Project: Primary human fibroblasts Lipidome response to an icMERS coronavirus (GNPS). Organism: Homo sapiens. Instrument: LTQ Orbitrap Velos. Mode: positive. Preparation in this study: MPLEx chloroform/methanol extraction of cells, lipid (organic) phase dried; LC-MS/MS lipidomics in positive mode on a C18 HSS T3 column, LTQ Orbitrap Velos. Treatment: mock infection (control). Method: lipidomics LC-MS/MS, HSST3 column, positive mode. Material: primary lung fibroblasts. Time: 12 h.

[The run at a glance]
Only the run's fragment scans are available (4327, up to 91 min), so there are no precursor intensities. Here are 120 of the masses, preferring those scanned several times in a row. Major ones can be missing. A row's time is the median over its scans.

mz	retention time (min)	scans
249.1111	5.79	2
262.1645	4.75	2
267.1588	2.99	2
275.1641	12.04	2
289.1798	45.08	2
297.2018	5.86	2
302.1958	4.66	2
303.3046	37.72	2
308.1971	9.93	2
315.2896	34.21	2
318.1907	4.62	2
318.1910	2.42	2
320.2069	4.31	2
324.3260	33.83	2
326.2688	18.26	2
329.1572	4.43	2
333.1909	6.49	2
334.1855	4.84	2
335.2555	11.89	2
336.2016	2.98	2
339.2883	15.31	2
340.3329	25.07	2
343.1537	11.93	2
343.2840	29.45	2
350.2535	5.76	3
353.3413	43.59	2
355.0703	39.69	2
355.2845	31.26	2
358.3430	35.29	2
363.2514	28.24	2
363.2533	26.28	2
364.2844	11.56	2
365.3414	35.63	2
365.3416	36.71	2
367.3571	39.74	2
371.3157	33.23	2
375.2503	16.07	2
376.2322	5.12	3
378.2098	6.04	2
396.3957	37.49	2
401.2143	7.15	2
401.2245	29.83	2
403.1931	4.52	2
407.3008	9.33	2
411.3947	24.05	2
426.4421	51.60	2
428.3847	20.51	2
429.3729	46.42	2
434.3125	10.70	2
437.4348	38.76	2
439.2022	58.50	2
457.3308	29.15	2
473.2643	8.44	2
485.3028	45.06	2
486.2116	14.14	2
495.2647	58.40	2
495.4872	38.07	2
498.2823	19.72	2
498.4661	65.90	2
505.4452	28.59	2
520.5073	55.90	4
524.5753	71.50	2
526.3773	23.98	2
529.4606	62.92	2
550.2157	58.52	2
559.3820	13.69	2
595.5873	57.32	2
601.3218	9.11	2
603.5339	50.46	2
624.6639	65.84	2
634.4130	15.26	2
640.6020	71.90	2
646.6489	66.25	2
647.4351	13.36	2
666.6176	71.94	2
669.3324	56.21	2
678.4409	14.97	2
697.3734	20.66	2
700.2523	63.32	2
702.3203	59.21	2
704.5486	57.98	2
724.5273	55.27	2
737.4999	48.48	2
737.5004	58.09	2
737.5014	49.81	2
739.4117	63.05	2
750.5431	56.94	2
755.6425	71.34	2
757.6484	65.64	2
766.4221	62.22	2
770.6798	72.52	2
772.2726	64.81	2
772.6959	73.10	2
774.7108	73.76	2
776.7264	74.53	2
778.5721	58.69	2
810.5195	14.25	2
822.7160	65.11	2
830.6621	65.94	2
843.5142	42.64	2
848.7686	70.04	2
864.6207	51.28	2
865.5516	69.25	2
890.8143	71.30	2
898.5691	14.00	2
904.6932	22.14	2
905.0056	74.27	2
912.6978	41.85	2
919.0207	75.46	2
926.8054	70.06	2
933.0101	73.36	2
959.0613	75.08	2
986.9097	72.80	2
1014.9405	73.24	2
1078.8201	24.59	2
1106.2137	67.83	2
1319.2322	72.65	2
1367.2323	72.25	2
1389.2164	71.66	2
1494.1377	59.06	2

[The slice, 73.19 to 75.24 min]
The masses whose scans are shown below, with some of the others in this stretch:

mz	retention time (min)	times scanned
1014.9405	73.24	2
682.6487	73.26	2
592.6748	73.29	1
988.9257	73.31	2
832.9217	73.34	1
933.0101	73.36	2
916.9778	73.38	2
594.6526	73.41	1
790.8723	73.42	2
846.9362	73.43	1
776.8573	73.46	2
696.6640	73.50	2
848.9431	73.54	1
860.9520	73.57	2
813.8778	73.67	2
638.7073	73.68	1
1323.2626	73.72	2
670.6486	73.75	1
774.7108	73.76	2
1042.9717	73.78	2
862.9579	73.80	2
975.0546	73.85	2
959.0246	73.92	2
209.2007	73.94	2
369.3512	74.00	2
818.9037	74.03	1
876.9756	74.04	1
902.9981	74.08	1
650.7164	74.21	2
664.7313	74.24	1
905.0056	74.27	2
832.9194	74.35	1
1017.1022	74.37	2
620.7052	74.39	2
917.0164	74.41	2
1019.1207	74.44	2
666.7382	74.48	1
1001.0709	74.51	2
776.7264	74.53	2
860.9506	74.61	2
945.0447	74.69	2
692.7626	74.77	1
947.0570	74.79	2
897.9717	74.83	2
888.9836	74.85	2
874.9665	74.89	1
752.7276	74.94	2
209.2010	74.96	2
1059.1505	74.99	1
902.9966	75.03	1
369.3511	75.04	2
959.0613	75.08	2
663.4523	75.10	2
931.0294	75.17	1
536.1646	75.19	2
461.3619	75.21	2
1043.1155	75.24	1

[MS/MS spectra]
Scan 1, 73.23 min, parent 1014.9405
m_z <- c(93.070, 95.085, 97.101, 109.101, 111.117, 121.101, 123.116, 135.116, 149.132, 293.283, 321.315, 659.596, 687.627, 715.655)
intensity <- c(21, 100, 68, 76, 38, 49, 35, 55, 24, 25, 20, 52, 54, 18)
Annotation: triacylglycerol; TG 62:3; C65H120O6; [M+NH4]+.
Fragment ions:
  93.070 = C7H9+
  95.085 = C7H11+
  97.101 = C7H13+
  109.101 = C8H13+
  111.117 = C8H15+
  121.101 = C9H13+
  123.116 = C9H15+
  135.116 = C10H15+
  149.132 = C11H17+
  293.283 = C20H37O+
  321.315 = C22H41O+
  659.596 = C43H79O4+
  687.627 = C45H83O4+
  715.655 = C47H87O4+

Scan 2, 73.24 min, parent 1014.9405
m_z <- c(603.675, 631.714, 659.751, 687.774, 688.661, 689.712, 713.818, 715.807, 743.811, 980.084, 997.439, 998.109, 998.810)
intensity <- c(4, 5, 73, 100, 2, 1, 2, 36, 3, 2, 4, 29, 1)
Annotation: C65H124NO6+; most likely C65H120O6 as [M+NH4]+. No structure assigned. Estimated probability 0.96.
Fragment ions:
  603.675 = C43H87+
  631.714 = C45H91+
  687.774 = C49H99+
  715.807 = C51H103+

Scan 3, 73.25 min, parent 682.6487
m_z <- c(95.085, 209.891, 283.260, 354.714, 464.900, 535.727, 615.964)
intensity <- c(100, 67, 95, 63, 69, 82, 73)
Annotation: Tentatively SE 28:1/18:1, CCCCCCCCC=CCCCCCCCC(=O)OC1CCC2(C)C(=CCC3C2CCC2(C)C(C(C)CCC(C)C(C)C)CCC32)C1 or a related isomer (C46H80O2, [M+NH4]+).

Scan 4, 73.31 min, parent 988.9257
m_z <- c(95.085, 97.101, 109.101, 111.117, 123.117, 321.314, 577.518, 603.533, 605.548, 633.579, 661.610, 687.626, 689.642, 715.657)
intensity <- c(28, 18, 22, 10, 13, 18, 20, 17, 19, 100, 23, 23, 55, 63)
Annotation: Lipid: TG 60:2 (C63H118O6, [M+NH4]+).
Fragment ions:
  95.085 = C7H11+
  97.101 = C7H13+
  109.101 = C8H13+
  111.117 = C8H15+
  123.117 = C9H15+
  321.314 = C22H41O+
  577.518 = C37H69O4+
  603.533 = C39H71O4+
  605.548 = C39H73O4+
  633.579 = C41H77O4+
  661.610 = C43H81O4+
  687.626 = C45H83O4+
  689.642 = C45H85O4+
  715.657 = C47H87O4+

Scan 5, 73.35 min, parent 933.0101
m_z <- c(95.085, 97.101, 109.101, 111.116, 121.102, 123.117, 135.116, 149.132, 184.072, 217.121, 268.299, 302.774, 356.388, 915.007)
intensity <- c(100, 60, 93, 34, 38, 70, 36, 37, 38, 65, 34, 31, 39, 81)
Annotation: Low-mass fragments fit 149.132 C11H17+, 135.116 C10H15+, 123.117 C9H15+, 111.116 C8H15+, 109.101 C8H13+, 97.101 C7H13+, 95.085 C7H11+. Formula: undetermined. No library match.

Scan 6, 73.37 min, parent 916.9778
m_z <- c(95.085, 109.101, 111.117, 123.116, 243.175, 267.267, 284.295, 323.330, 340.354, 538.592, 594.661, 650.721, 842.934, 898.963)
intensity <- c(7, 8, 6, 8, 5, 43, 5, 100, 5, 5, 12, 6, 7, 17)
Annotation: Mass differences fit H2O to 898.963. Low-mass fragments fit 123.116 C9H15+, 111.117 C8H15+, 109.101 C8H13+, 95.085 C7H11+. Formula: undetermined. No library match.

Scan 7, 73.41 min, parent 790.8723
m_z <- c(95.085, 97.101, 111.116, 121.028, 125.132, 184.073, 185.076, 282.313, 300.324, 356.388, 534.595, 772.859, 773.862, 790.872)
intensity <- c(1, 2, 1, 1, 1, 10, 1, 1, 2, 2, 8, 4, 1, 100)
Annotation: Mass differences fit H2O to 772.859. Low-mass fragments fit 125.132 C9H17+, 111.116 C8H15+, 97.101 C7H13+, 95.085 C7H11+. Formula: undetermined. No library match.

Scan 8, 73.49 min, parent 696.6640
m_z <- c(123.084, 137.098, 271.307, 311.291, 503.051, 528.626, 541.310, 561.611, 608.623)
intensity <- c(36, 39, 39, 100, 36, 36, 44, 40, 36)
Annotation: Ion formula probably C47H86NO2+.

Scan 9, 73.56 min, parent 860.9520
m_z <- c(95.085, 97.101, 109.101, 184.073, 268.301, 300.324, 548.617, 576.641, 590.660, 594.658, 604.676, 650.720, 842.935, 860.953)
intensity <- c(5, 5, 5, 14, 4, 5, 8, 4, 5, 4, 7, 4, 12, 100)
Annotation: Low-mass fragments fit 109.101 C8H13+, 97.101 C7H13+, 95.085 C7H11+. Formula: undetermined. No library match.

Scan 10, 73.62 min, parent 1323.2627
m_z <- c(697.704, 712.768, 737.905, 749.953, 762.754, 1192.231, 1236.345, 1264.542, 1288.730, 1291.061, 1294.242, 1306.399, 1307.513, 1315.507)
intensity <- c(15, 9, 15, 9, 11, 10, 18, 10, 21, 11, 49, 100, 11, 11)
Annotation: Ion formula probably C90H164NO4+. Another ion of the same compound would help confirm this. Much of the strong signal is not assigned to this ion.

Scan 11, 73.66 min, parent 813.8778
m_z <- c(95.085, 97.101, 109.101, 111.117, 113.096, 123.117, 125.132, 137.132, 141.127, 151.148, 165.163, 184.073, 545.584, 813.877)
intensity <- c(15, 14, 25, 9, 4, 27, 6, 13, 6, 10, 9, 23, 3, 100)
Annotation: Low-mass fragments fit 165.163 C12H21+, 151.148 C11H19+, 137.132 C10H17+, 125.132 C9H17+, 123.117 C9H15+, 111.117 C8H15+, 109.101 C8H13+, 97.101 C7H13+, 95.085 C7H11+. Formula: undetermined. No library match.

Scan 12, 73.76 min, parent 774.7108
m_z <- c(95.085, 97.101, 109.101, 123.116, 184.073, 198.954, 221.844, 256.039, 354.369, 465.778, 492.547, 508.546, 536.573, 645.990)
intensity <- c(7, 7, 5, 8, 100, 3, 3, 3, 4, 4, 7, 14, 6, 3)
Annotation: Low-mass fragments fit 123.116 C9H15+, 109.101 C8H13+, 97.101 C7H13+, 95.085 C7H11+. Formula: undetermined. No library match.

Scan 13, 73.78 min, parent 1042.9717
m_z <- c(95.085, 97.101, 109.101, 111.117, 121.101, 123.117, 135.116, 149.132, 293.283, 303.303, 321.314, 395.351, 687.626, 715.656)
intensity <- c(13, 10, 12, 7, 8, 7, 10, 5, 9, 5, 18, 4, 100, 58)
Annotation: C67H128NO6+; most likely C67H124O6 as [M+NH4]+. No structure assigned. Estimated probability 0.99. Class: Glycerolipids.
Fragment ions:
  95.085 = C7H11+
  97.101 = C7H13+
  109.101 = C8H13+
  111.117 = C8H15+
  121.101 = C9H13+
  123.117 = C9H15+
  135.116 = C10H15+
  149.132 = C11H17+
  293.283 = C20H37O+
  303.303 = C22H39+
  321.314 = C22H41O+
  395.351 = C25H47O3+
  687.626 = C45H83O4+
  715.656 = C47H87O4+

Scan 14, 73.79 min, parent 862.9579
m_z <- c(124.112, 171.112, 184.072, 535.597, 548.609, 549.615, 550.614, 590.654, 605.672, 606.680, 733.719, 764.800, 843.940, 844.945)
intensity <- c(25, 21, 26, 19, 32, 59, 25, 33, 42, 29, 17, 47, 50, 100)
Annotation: Mass differences fit H2O to 844.945. Low-mass fragments fit 124.112 C8H14N+. Formula: undetermined. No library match.

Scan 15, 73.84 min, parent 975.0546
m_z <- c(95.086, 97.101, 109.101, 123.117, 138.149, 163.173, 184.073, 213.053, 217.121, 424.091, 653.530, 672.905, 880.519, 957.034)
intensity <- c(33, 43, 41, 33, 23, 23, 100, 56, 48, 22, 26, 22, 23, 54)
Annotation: Low-mass fragments fit 123.117 C9H15+, 109.101 C8H13+, 97.101 C7H13+, 95.086 C7H11+. Formula: undetermined. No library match.

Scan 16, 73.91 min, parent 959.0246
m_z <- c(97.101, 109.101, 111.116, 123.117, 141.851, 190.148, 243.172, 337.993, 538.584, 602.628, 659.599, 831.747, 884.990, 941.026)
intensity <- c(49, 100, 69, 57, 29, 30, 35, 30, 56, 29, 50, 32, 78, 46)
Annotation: Low-mass fragments fit 123.117 C9H15+, 111.116 C8H15+, 109.101 C8H13+, 97.101 C7H13+. Formula: undetermined. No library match.

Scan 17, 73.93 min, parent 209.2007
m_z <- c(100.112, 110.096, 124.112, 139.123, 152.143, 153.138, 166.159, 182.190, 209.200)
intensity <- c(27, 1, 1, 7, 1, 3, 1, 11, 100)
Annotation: C13H25N2+; most likely C13H24N2 as [M+H]+. No structure assigned. Estimated probability 0.82.
Fragment ions:
  100.112 = C6H14N+
  110.096 = C7H12N+ (loss of C6H13N)
  139.123 = C8H15N2+ (loss of C5H10)
  152.143 = C10H18N+ (loss of C3H7N)
  153.138 = C9H17N2+ (loss of C4H8)
  182.190 = C12H24N+ (loss of HCN)
  209.200 = C13H25N2+ (precursor)

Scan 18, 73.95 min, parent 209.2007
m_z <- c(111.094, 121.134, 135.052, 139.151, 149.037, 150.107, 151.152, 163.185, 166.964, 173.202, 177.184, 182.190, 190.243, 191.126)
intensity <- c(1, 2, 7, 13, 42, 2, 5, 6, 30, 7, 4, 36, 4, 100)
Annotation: Composition C13H25N2+; not identified further. This scan alone may not settle the call. Much of the strong signal is not assigned to this ion.

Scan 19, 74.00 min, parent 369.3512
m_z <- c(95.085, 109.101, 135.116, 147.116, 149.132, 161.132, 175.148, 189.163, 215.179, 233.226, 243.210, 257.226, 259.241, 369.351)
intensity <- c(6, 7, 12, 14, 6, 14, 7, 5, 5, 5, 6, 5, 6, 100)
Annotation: Composition C27H45+; not identified further. Estimated probability 1.00.
Fragment ions:
  95.085 = C7H11+
  109.101 = C8H13+
  135.116 = C10H15+
  147.116 = C11H15+
  149.132 = C11H17+
  161.132 = C12H17+
  175.148 = C13H19+
  189.163 = C14H21+
  215.179 = C16H23+
  233.226 = C17H29+
  243.210 = C18H27+
  257.226 = C19H29+
  259.241 = C19H31+
  369.351 = C27H45+ (precursor)

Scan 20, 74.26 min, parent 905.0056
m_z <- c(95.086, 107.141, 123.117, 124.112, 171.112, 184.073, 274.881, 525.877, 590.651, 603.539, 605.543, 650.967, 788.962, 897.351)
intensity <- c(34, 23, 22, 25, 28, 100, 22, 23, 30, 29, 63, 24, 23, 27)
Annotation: Low-mass fragments fit 124.112 C8H14N+, 123.117 C9H15+, 95.086 C7H11+. Formula: undetermined. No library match.

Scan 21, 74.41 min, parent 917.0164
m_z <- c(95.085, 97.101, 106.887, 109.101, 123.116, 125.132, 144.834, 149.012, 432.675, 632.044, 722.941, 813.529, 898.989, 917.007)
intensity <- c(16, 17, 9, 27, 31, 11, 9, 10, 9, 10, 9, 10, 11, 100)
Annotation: Low-mass fragments fit 125.132 C9H17+, 123.116 C9H15+, 109.101 C8H13+, 97.101 C7H13+, 95.085 C7H11+. Formula: undetermined. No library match.

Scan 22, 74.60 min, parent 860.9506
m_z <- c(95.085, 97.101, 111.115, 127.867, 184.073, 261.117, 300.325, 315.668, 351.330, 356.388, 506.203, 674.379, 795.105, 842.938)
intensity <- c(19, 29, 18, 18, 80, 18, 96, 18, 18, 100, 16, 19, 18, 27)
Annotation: Mass differences fit H2O to 842.938. Low-mass fragments fit 97.101 C7H13+, 95.085 C7H11+. Formula: undetermined. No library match.

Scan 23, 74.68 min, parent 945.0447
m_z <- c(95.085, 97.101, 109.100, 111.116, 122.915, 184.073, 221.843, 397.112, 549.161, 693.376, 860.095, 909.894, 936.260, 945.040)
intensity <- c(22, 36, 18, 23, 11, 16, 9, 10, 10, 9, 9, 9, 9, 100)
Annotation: Low-mass fragments fit 111.116 C8H15+, 109.100 C8H13+, 97.101 C7H13+, 95.085 C7H11+. Formula: undetermined. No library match.

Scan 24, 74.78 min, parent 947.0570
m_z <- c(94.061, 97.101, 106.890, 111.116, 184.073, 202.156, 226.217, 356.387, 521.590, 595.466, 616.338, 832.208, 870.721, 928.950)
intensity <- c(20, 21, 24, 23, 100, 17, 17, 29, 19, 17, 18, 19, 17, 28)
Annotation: Low-mass fragments fit 111.116 C8H15+, 97.101 C7H13+. Formula: undetermined. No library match.

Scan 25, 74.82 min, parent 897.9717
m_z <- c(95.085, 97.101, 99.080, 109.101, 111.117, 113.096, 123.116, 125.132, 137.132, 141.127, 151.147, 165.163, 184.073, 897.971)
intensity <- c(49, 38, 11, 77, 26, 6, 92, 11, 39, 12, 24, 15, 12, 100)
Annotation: Low-mass fragments fit 165.163 C12H21+, 151.147 C11H19+, 137.132 C10H17+, 125.132 C9H17+, 123.116 C9H15+, 111.117 C8H15+, 109.101 C8H13+, 97.101 C7H13+, 95.085 C7H11+. Formula: undetermined. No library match.

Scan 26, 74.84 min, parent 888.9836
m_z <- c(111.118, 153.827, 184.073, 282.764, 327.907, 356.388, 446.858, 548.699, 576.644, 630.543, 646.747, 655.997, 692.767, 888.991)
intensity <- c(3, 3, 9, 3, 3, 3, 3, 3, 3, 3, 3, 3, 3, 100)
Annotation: Low-mass fragments fit 111.118 C8H15+. Formula: undetermined. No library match.

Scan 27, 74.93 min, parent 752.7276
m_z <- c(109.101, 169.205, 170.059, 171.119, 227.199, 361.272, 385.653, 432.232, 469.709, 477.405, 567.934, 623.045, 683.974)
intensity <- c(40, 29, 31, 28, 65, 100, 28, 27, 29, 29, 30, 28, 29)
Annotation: Ion formula probably C51H94NO2+.

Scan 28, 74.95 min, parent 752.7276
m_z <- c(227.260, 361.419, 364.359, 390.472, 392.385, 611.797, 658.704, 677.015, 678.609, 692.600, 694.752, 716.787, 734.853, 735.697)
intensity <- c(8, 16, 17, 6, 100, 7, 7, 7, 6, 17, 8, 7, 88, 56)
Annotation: Composition C51H94NO2+; not identified further. Estimated probability 0.92.
Fragment ions:
  364.359 = C24H46NO+
  392.385 = C26H50NO+
  735.697 = C51H91O2+ (loss of NH3)

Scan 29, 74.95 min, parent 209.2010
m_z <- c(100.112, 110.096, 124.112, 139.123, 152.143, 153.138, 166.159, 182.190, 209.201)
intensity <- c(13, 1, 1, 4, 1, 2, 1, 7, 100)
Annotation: C13H25N2+; most likely C13H24N2 as [M+H]+. No structure assigned. Estimated probability 0.82.
Fragment ions:
  100.112 = C6H14N+
  110.096 = C7H12N+ (loss of C6H13N)
  124.112 = C8H14N+ (loss of C5H11N)
  139.123 = C8H15N2+ (loss of C5H10)
  152.143 = C10H18N+ (loss of C3H7N)
  153.138 = C9H17N2+ (loss of C4H8)
  166.159 = C11H20N+ (loss of C2H5N)
  182.190 = C12H24N+ (loss of HCN)
  209.201 = C13H25N2+ (precursor)

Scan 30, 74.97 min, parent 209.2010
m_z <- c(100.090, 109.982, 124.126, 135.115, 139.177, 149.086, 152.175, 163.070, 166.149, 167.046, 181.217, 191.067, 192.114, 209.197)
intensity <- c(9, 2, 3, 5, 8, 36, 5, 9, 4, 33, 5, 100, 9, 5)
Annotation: Composition C13H25N2+; not identified further. This scan alone may not settle the call. Much of the strong signal is not assigned to this ion.

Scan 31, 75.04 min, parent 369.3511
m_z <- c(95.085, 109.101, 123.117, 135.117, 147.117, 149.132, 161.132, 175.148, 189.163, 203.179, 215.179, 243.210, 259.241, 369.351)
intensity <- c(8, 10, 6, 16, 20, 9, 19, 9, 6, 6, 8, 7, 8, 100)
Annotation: Composition C27H45+; not identified further. Estimated probability 1.00.
Fragment ions:
  95.085 = C7H11+
  109.101 = C8H13+
  123.117 = C9H15+
  135.117 = C10H15+
  147.117 = C11H15+
  149.132 = C11H17+
  161.132 = C12H17+
  175.148 = C13H19+
  189.163 = C14H21+
  203.179 = C15H23+
  215.179 = C16H23+
  243.210 = C18H27+
  259.241 = C19H31+
  369.351 = C27H45+ (precursor)

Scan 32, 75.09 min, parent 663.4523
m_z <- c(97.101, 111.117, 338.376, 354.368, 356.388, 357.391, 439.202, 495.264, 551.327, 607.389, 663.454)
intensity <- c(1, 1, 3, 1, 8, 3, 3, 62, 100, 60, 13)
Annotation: [M+H]+ of C42H63O4P; probably Tris(2,4-di-tert-butylphenyl)phosphate, CC(C)(C)c1ccc(OP(=O)(Oc2ccc(C(C)(C)C)cc2C(C)(C)C)Oc2ccc(C(C)(C)C)cc2C(C)(C)C)c(C(C)(C)C)c1 or a near isomer. Estimated probability 0.74. Class: Organic phosphoric acids and derivatives.
Possible structures for C42H63O4P [M+H]+ (probability):
  49% Tris(2,4-di-tert-butylphenyl)phosphate, CC(C)(C)c1ccc(OP(=O)(Oc2ccc(C(C)(C)C)cc2C(C)(C)C)Oc2ccc(C(C)(C)C)cc2C(C)(C)C)c(C(C)(C)C)c1
  4% tris(3,5-ditert-butylphenyl) phosphate, CC(C)(C)c1cc(OP(=O)(Oc2cc(C(C)(C)C)cc(C(C)(C)C)c2)Oc2cc(C(C)(C)C)cc(C(C)(C)C)c2)cc(C(C)(C)C)c1
  47% not listed
Fragment ions:
  495.264 = C30H40O4P+
  551.327 = C34H48O4P+
  607.389 = C38H56O4P+ (loss of C4H8)
  663.454 = C42H64O4P+ (precursor)

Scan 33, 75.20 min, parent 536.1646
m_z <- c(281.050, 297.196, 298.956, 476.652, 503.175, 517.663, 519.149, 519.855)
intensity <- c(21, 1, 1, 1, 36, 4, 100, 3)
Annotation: Reads as siloxane background ion. This scan alone may not settle the call. Estimated probability 0.93.

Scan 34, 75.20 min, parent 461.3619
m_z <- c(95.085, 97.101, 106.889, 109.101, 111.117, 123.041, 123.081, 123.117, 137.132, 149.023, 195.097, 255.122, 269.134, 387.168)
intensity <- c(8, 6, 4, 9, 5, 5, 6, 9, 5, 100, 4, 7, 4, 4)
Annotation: Ion formula probably C29H49O4+. This scan alone may not settle the call. Estimated probability 0.70.
Possible structures for C29H48O4 [M+H]+ (probability):
  11% 1-O-decyl 2-O-undecyl benzene-1,2-dicarboxylate, CCCCCCCCCCCOC(=O)c1ccccc1C(=O)OCCCCCCCCCC
  89% not listed
Fragment ions:
  95.085 = C7H11+
  97.101 = C7H13+
  109.101 = C8H13+
  111.117 = C8H15+
  123.081 = C8H11O+
  123.117 = C9H15+
  137.132 = C10H17+
  149.023 = C8H5O3+

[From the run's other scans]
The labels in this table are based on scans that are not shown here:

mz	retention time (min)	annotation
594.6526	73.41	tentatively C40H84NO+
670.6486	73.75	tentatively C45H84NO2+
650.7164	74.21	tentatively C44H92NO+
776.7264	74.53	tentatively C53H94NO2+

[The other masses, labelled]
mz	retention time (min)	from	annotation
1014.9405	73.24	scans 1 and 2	TG 62:3, C65H120O6 [M+NH4]+
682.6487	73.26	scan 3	tentatively SE 28:1/18:1 or an isomer, C46H80O2 [M+NH4]+
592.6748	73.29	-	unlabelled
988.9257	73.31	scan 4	TG 60:2, C63H118O6 [M+NH4]+
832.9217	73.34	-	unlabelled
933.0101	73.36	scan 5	unlabelled
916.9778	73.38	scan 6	unlabelled
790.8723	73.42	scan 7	unlabelled
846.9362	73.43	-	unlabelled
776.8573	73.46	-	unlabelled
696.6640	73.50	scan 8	tentatively C47H86NO2+
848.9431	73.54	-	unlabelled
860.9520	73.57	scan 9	unlabelled
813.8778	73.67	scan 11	unlabelled
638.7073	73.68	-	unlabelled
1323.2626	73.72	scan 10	tentatively C90H164NO4+ (the spectrum may be mixed)
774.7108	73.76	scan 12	unlabelled
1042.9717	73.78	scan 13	probably C67H124O6 [M+NH4]+
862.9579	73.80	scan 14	unlabelled
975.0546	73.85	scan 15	unlabelled
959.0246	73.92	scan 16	unlabelled
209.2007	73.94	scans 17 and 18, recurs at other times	probably C13H24N2 [M+H]+ (perhaps background, or a peak's tail)
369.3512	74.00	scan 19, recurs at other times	C27H45+ (perhaps background, or a peak's tail)
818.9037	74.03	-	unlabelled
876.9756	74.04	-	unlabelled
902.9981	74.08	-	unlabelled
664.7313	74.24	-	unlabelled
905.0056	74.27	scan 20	unlabelled
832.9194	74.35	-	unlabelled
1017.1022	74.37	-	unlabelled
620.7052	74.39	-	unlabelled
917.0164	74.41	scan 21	unlabelled
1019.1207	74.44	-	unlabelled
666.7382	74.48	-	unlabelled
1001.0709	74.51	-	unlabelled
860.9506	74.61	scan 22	unlabelled
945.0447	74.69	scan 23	unlabelled
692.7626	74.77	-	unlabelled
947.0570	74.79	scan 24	unlabelled
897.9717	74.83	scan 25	unlabelled
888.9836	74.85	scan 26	unlabelled
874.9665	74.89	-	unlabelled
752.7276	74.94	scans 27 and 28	tentatively C51H94NO2+
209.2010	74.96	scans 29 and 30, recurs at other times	probably C13H24N2 [M+H]+ (perhaps background, or a peak's tail)
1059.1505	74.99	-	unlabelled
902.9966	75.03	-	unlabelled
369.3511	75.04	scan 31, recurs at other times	C27H45+ (perhaps background, or a peak's tail)
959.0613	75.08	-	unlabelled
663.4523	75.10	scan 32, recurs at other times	likely Tris(2,4-di-tert-butylphenyl)phosphate or an isomer, C42H63O4P [M+H]+, usually a lab contaminant (perhaps background, or a peak's tail)
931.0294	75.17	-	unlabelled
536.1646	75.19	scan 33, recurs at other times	probably a siloxane background ion (perhaps background, or a peak's tail)
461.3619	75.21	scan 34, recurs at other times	tentatively C29H49O4+ (perhaps background, or a peak's tail)
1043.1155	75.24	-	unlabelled